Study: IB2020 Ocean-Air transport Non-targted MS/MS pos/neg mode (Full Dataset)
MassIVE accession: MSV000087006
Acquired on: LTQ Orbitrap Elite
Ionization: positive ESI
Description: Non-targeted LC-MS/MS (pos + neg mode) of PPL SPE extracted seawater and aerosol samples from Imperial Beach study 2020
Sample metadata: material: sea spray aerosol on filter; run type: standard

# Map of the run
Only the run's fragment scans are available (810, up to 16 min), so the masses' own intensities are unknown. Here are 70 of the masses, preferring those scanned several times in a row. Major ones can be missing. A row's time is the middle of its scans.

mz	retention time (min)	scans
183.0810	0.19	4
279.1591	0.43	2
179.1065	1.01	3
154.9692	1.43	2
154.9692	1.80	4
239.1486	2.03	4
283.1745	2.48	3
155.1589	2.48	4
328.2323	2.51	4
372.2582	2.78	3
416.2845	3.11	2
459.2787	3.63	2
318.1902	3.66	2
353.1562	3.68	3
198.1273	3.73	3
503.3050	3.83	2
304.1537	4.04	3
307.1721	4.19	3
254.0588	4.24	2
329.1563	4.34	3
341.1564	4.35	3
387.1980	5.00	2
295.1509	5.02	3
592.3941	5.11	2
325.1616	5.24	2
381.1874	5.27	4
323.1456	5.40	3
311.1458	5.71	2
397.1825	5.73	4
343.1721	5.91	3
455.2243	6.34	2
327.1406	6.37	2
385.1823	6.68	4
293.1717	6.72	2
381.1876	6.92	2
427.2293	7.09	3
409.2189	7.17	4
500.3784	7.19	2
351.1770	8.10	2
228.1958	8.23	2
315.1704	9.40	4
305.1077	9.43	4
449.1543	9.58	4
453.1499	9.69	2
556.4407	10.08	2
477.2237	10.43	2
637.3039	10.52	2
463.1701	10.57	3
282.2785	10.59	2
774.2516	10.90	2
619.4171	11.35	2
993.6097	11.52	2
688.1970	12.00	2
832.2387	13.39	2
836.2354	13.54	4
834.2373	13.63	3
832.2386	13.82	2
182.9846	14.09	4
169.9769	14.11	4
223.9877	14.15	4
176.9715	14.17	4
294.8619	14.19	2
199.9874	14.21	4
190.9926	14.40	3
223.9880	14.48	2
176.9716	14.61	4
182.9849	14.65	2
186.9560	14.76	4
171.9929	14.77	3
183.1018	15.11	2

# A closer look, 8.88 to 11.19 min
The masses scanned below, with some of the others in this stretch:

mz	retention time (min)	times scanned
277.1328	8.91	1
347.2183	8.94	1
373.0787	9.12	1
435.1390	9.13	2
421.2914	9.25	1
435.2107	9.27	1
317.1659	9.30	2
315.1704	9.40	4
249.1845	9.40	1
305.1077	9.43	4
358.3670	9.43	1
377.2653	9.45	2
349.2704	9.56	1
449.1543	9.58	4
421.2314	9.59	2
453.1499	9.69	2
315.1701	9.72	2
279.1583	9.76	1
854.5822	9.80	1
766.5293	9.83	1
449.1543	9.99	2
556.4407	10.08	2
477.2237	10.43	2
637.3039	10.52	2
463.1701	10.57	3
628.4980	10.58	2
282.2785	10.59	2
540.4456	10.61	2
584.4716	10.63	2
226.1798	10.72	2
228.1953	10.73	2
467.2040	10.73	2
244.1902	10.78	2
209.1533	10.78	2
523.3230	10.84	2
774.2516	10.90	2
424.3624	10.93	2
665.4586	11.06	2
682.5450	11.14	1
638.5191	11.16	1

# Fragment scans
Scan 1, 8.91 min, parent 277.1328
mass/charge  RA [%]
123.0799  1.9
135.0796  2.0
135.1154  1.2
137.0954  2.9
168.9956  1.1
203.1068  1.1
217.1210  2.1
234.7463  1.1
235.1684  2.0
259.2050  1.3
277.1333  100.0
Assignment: Tentative composition C18H17N2O+.

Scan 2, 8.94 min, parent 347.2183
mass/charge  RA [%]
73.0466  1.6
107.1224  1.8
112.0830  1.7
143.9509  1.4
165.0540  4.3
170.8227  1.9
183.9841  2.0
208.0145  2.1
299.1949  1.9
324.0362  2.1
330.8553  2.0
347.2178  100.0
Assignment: Tentative composition C19H32NaO4+. This ion alone may not settle the call.

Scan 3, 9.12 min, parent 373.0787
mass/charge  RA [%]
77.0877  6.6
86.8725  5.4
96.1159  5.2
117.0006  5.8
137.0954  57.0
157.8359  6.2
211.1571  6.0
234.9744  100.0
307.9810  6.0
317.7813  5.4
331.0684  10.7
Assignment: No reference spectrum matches. Tentative formulas, best first: C20H22BrO2+ 0.57. If C20H22BrO2+: assigned product ions: 331.0684 C18H20BrO+, 234.9744 C11H8BrO+, 137.0954 C9H13O+. Mass differences fit C2H2O to 331.0684.

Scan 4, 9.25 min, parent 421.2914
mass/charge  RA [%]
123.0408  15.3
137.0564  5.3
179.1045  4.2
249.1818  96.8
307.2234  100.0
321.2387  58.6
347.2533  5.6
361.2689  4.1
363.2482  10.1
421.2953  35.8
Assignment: C23H42NaO5+; most likely C23H42O5 as [M+Na]+. No structure assigned. (p = 0.72).
Peak formulas, by exact mass: 421.2953 C23H42NaO5+ (precursor); 363.2482 C20H36NaO4+ loss of C3H6O; 361.2689 C21H38NaO3+ loss of C2H4O2; 347.2533 C20H36NaO3+ loss of C3H6O2; 321.2387 C18H34NaO3+; 307.2234 C17H32NaO3+; 249.1818 C14H26NaO2+; 179.1045 C9H16NaO2+; 137.0564 C6H10NaO2+; 123.0408 C5H8NaO2+

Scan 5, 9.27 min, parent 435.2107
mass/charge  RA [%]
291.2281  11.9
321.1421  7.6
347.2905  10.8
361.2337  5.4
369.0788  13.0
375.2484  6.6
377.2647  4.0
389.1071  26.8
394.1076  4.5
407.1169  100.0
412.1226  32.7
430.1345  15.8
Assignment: The ion is C18H37NaO8P+. A better scan would help confirm this. Some main peaks are unassigned, so the spectrum may be mixed.

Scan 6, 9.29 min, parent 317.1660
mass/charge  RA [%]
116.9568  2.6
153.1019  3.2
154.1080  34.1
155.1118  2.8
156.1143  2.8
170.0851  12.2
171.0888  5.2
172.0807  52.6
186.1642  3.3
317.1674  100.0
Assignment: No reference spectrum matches. Formula: undetermined. Low-mass fragments fit 154.1080 C6H12N5+, 153.1019 C8H13N2O+.

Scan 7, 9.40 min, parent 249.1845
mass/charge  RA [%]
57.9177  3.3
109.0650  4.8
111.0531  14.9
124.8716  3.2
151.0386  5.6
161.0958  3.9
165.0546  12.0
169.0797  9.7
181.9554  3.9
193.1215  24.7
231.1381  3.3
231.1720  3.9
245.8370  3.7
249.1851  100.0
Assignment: Tentative composition C16H25O2+.

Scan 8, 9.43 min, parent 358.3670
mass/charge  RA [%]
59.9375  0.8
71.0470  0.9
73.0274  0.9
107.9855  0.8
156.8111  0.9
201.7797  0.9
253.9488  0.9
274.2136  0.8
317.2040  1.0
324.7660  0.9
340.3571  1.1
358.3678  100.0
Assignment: The ion is C22H48NO2+.

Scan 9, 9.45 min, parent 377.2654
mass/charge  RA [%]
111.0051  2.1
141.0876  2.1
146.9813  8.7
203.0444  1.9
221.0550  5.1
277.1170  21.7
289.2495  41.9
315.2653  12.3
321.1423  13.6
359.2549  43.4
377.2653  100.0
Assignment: C21H38NaO4+; most likely C21H38O4 as [M+Na]+. No structure assigned. (p = 0.98).
Peak formulas, by exact mass: 377.2653 C21H38NaO4+ (precursor); 359.2549 C21H36NaO3+ loss of H2O; 315.2653 C20H36NaO+ loss of CH2O3; 289.2495 C18H34NaO+ loss of C3H4O3; 141.0876 C6H14NaO2+; 111.0051 C3H4NaO3+

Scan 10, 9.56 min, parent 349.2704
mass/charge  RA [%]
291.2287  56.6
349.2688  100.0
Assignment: Tentative composition C20H38NaO3+. (p = 0.61).
Peak formulas, by exact mass: 349.2688 C20H38NaO3+ (precursor); 291.2287 C17H32NaO2+ loss of C3H6O

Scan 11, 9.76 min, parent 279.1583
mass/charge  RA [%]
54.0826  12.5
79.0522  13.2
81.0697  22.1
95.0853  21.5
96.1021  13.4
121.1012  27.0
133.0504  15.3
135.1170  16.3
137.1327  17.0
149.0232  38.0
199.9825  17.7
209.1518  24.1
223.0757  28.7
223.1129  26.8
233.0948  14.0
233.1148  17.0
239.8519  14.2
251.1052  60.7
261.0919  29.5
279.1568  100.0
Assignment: C16H23O4+; most likely C16H22O4 as [M+H]+. No structure assigned.

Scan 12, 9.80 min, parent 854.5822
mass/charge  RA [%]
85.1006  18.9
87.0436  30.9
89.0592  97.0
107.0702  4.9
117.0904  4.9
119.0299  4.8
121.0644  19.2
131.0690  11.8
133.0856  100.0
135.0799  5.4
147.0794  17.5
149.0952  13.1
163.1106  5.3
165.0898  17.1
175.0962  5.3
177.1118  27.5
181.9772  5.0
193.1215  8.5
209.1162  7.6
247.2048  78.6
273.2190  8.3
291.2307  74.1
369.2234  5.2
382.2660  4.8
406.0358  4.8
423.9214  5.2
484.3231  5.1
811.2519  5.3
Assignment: [M+NH4]+ of C43H80O15; a weak lead is CCCCCCCCCc1ccc(OCCOCCOCCOCCOCCOCCOCCOCCOCCOCCOCCOCCOCCOCCO)cc1 or something close to it. (p = 0.50).
Structure candidates for C43H80O15 [M+NH4]+, most likely first: 41% CCCCCCCCCc1ccc(OCCOCCOCCOCCOCCOCCOCCOCCOCCOCCOCCOCCOCCOCCO)cc1; 19% CCCCCCC(C)(C)c1ccc(OCCOCCOCCOCCOCCOCCOCCOCCOCCOCCOCCOCCOCCOCCO)cc1; 40% none of these
Peak formulas, by exact mass: 291.2307 C19H31O2+; 247.2048 C17H27O+; 209.1162 C12H17O3+; 193.1215 C12H17O2+; 177.1118 C8H17O4+; 175.0962 C8H15O4+; 165.0898 C10H13O2+; 163.1106 C11H15O+; 149.0952 C10H13O+; 147.0794 C10H11O+; 135.0799 C9H11O+; 133.0856 C6H13O3+; 131.0690 C6H11O3+; 121.0644 C8H9O+; 117.0904 C6H13O2+; 107.0702 C4H11O3+; 89.0592 C4H9O2+; 87.0436 C4H7O2+; 85.1006 C6H13+

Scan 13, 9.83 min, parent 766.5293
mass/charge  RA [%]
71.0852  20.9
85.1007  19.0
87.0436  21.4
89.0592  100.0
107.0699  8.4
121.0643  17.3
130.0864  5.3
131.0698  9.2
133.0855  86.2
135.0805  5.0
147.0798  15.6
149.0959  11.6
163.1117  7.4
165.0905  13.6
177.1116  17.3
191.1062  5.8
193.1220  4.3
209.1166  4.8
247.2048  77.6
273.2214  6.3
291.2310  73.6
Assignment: [M+NH4]+ of C39H72O13; a weak lead is CCCCCCCCCc1ccc(OCCOCCOCCOCCOCCOCCOCCOCCOCCOCCOCCOCCO)cc1 or something close to it. (p = 0.52).
Structure candidates for C39H72O13 [M+NH4]+, most likely first: 33% CCCCCCCCCc1ccc(OCCOCCOCCOCCOCCOCCOCCOCCOCCOCCOCCOCCO)cc1; 4% CCCCCCC(C)(C)c1ccc(OCCOCCOCCOCCOCCOCCOCCOCCOCCOCCOCCOCCO)cc1; 63% none of these
Peak formulas, by exact mass: 291.2310 C19H31O2+; 247.2048 C17H27O+; 209.1166 C12H17O3+; 193.1220 C12H17O2+; 191.1062 C12H15O2+; 177.1116 C8H17O4+; 165.0905 C10H13O2+; 163.1117 C11H15O+; 149.0959 C10H13O+; 147.0798 C10H11O+; 135.0805 C9H11O+; 133.0855 C6H13O3+; 131.0698 C6H11O3+; 121.0643 C8H9O+; 107.0699 C4H11O3+; 89.0592 C4H9O2+; 87.0436 C4H7O2+; 85.1007 C6H13+; 71.0852 C5H11+

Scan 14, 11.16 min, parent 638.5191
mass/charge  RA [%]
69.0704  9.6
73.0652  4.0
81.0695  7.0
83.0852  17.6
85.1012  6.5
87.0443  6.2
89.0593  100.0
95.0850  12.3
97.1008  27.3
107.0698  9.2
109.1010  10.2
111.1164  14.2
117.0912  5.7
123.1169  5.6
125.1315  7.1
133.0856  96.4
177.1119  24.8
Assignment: [M+NH4]+ of C34H68O9; a weak lead is CCCCCCCCC=CCCCCCCCCOCCOCCOCCOCCOCCOCCOCCOCCO or something close to it. (p = 0.52).
Peak formulas, by exact mass: 125.1315 C9H17+; 123.1169 C9H15+; 117.0912 C6H13O2+; 111.1164 C8H15+; 109.1010 C8H13+; 107.0698 C4H11O3+; 97.1008 C7H13+; 95.0850 C7H11+; 87.0443 C4H7O2+; 85.1012 C6H13+; 83.0852 C6H11+; 81.0695 C6H9+; 73.0652 C4H9O+; 69.0704 C5H9+

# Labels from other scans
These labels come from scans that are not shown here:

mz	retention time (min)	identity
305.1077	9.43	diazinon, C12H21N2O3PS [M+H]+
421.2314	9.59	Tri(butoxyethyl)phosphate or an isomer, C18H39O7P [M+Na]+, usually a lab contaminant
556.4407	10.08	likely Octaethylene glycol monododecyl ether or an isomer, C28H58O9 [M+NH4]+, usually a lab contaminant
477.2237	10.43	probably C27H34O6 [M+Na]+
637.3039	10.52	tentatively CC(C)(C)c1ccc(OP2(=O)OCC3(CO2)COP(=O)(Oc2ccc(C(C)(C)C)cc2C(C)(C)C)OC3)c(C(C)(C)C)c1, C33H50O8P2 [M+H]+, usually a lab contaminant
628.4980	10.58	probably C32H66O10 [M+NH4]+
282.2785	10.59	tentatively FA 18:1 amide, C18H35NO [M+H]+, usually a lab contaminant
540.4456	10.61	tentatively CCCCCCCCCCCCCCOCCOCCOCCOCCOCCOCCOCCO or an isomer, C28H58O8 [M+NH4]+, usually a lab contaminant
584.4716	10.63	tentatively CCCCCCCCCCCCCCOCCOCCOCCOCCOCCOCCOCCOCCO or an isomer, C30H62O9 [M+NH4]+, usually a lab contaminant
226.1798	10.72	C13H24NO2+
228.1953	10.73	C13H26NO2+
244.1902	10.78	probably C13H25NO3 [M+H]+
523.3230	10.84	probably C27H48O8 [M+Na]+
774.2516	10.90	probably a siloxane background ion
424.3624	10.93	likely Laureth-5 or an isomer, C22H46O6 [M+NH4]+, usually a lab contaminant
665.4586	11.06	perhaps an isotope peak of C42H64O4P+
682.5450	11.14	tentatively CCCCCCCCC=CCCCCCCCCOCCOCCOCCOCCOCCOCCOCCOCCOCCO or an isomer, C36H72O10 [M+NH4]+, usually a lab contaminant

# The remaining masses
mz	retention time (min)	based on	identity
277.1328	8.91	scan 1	tentatively C18H17N2O+
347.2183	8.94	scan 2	tentatively C19H32NaO4+
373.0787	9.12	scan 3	unassigned
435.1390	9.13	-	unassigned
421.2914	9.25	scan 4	probably C23H42O5 [M+Na]+
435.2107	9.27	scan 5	probably C18H37NaO8P+ (the spectrum may be mixed)
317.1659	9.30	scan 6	unassigned
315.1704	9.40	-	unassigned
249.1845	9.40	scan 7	tentatively C16H25O2+
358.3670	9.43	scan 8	probably C22H48NO2+
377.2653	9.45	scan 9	probably C21H38O4 [M+Na]+
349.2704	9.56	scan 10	tentatively C20H38NaO3+
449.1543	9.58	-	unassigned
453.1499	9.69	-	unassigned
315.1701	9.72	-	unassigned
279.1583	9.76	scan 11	probably C16H22O4 [M+H]+
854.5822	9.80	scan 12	tentatively CCCCCCCCCc1ccc(OCCOCCOCCOCCOCCOCCOCCOCCOCCOCCOCCOCCOCCOCCO)cc1 or an isomer, C43H80O15 [M+NH4]+, usually a lab contaminant
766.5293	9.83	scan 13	tentatively CCCCCCCCCc1ccc(OCCOCCOCCOCCOCCOCCOCCOCCOCCOCCOCCOCCO)cc1 or an isomer, C39H72O13 [M+NH4]+, usually a lab contaminant
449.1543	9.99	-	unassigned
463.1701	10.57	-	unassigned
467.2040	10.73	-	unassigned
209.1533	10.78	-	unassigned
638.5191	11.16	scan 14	tentatively CCCCCCCCC=CCCCCCCCCOCCOCCOCCOCCOCCOCCOCCOCCO or an isomer, C34H68O9 [M+NH4]+, usually a lab contaminant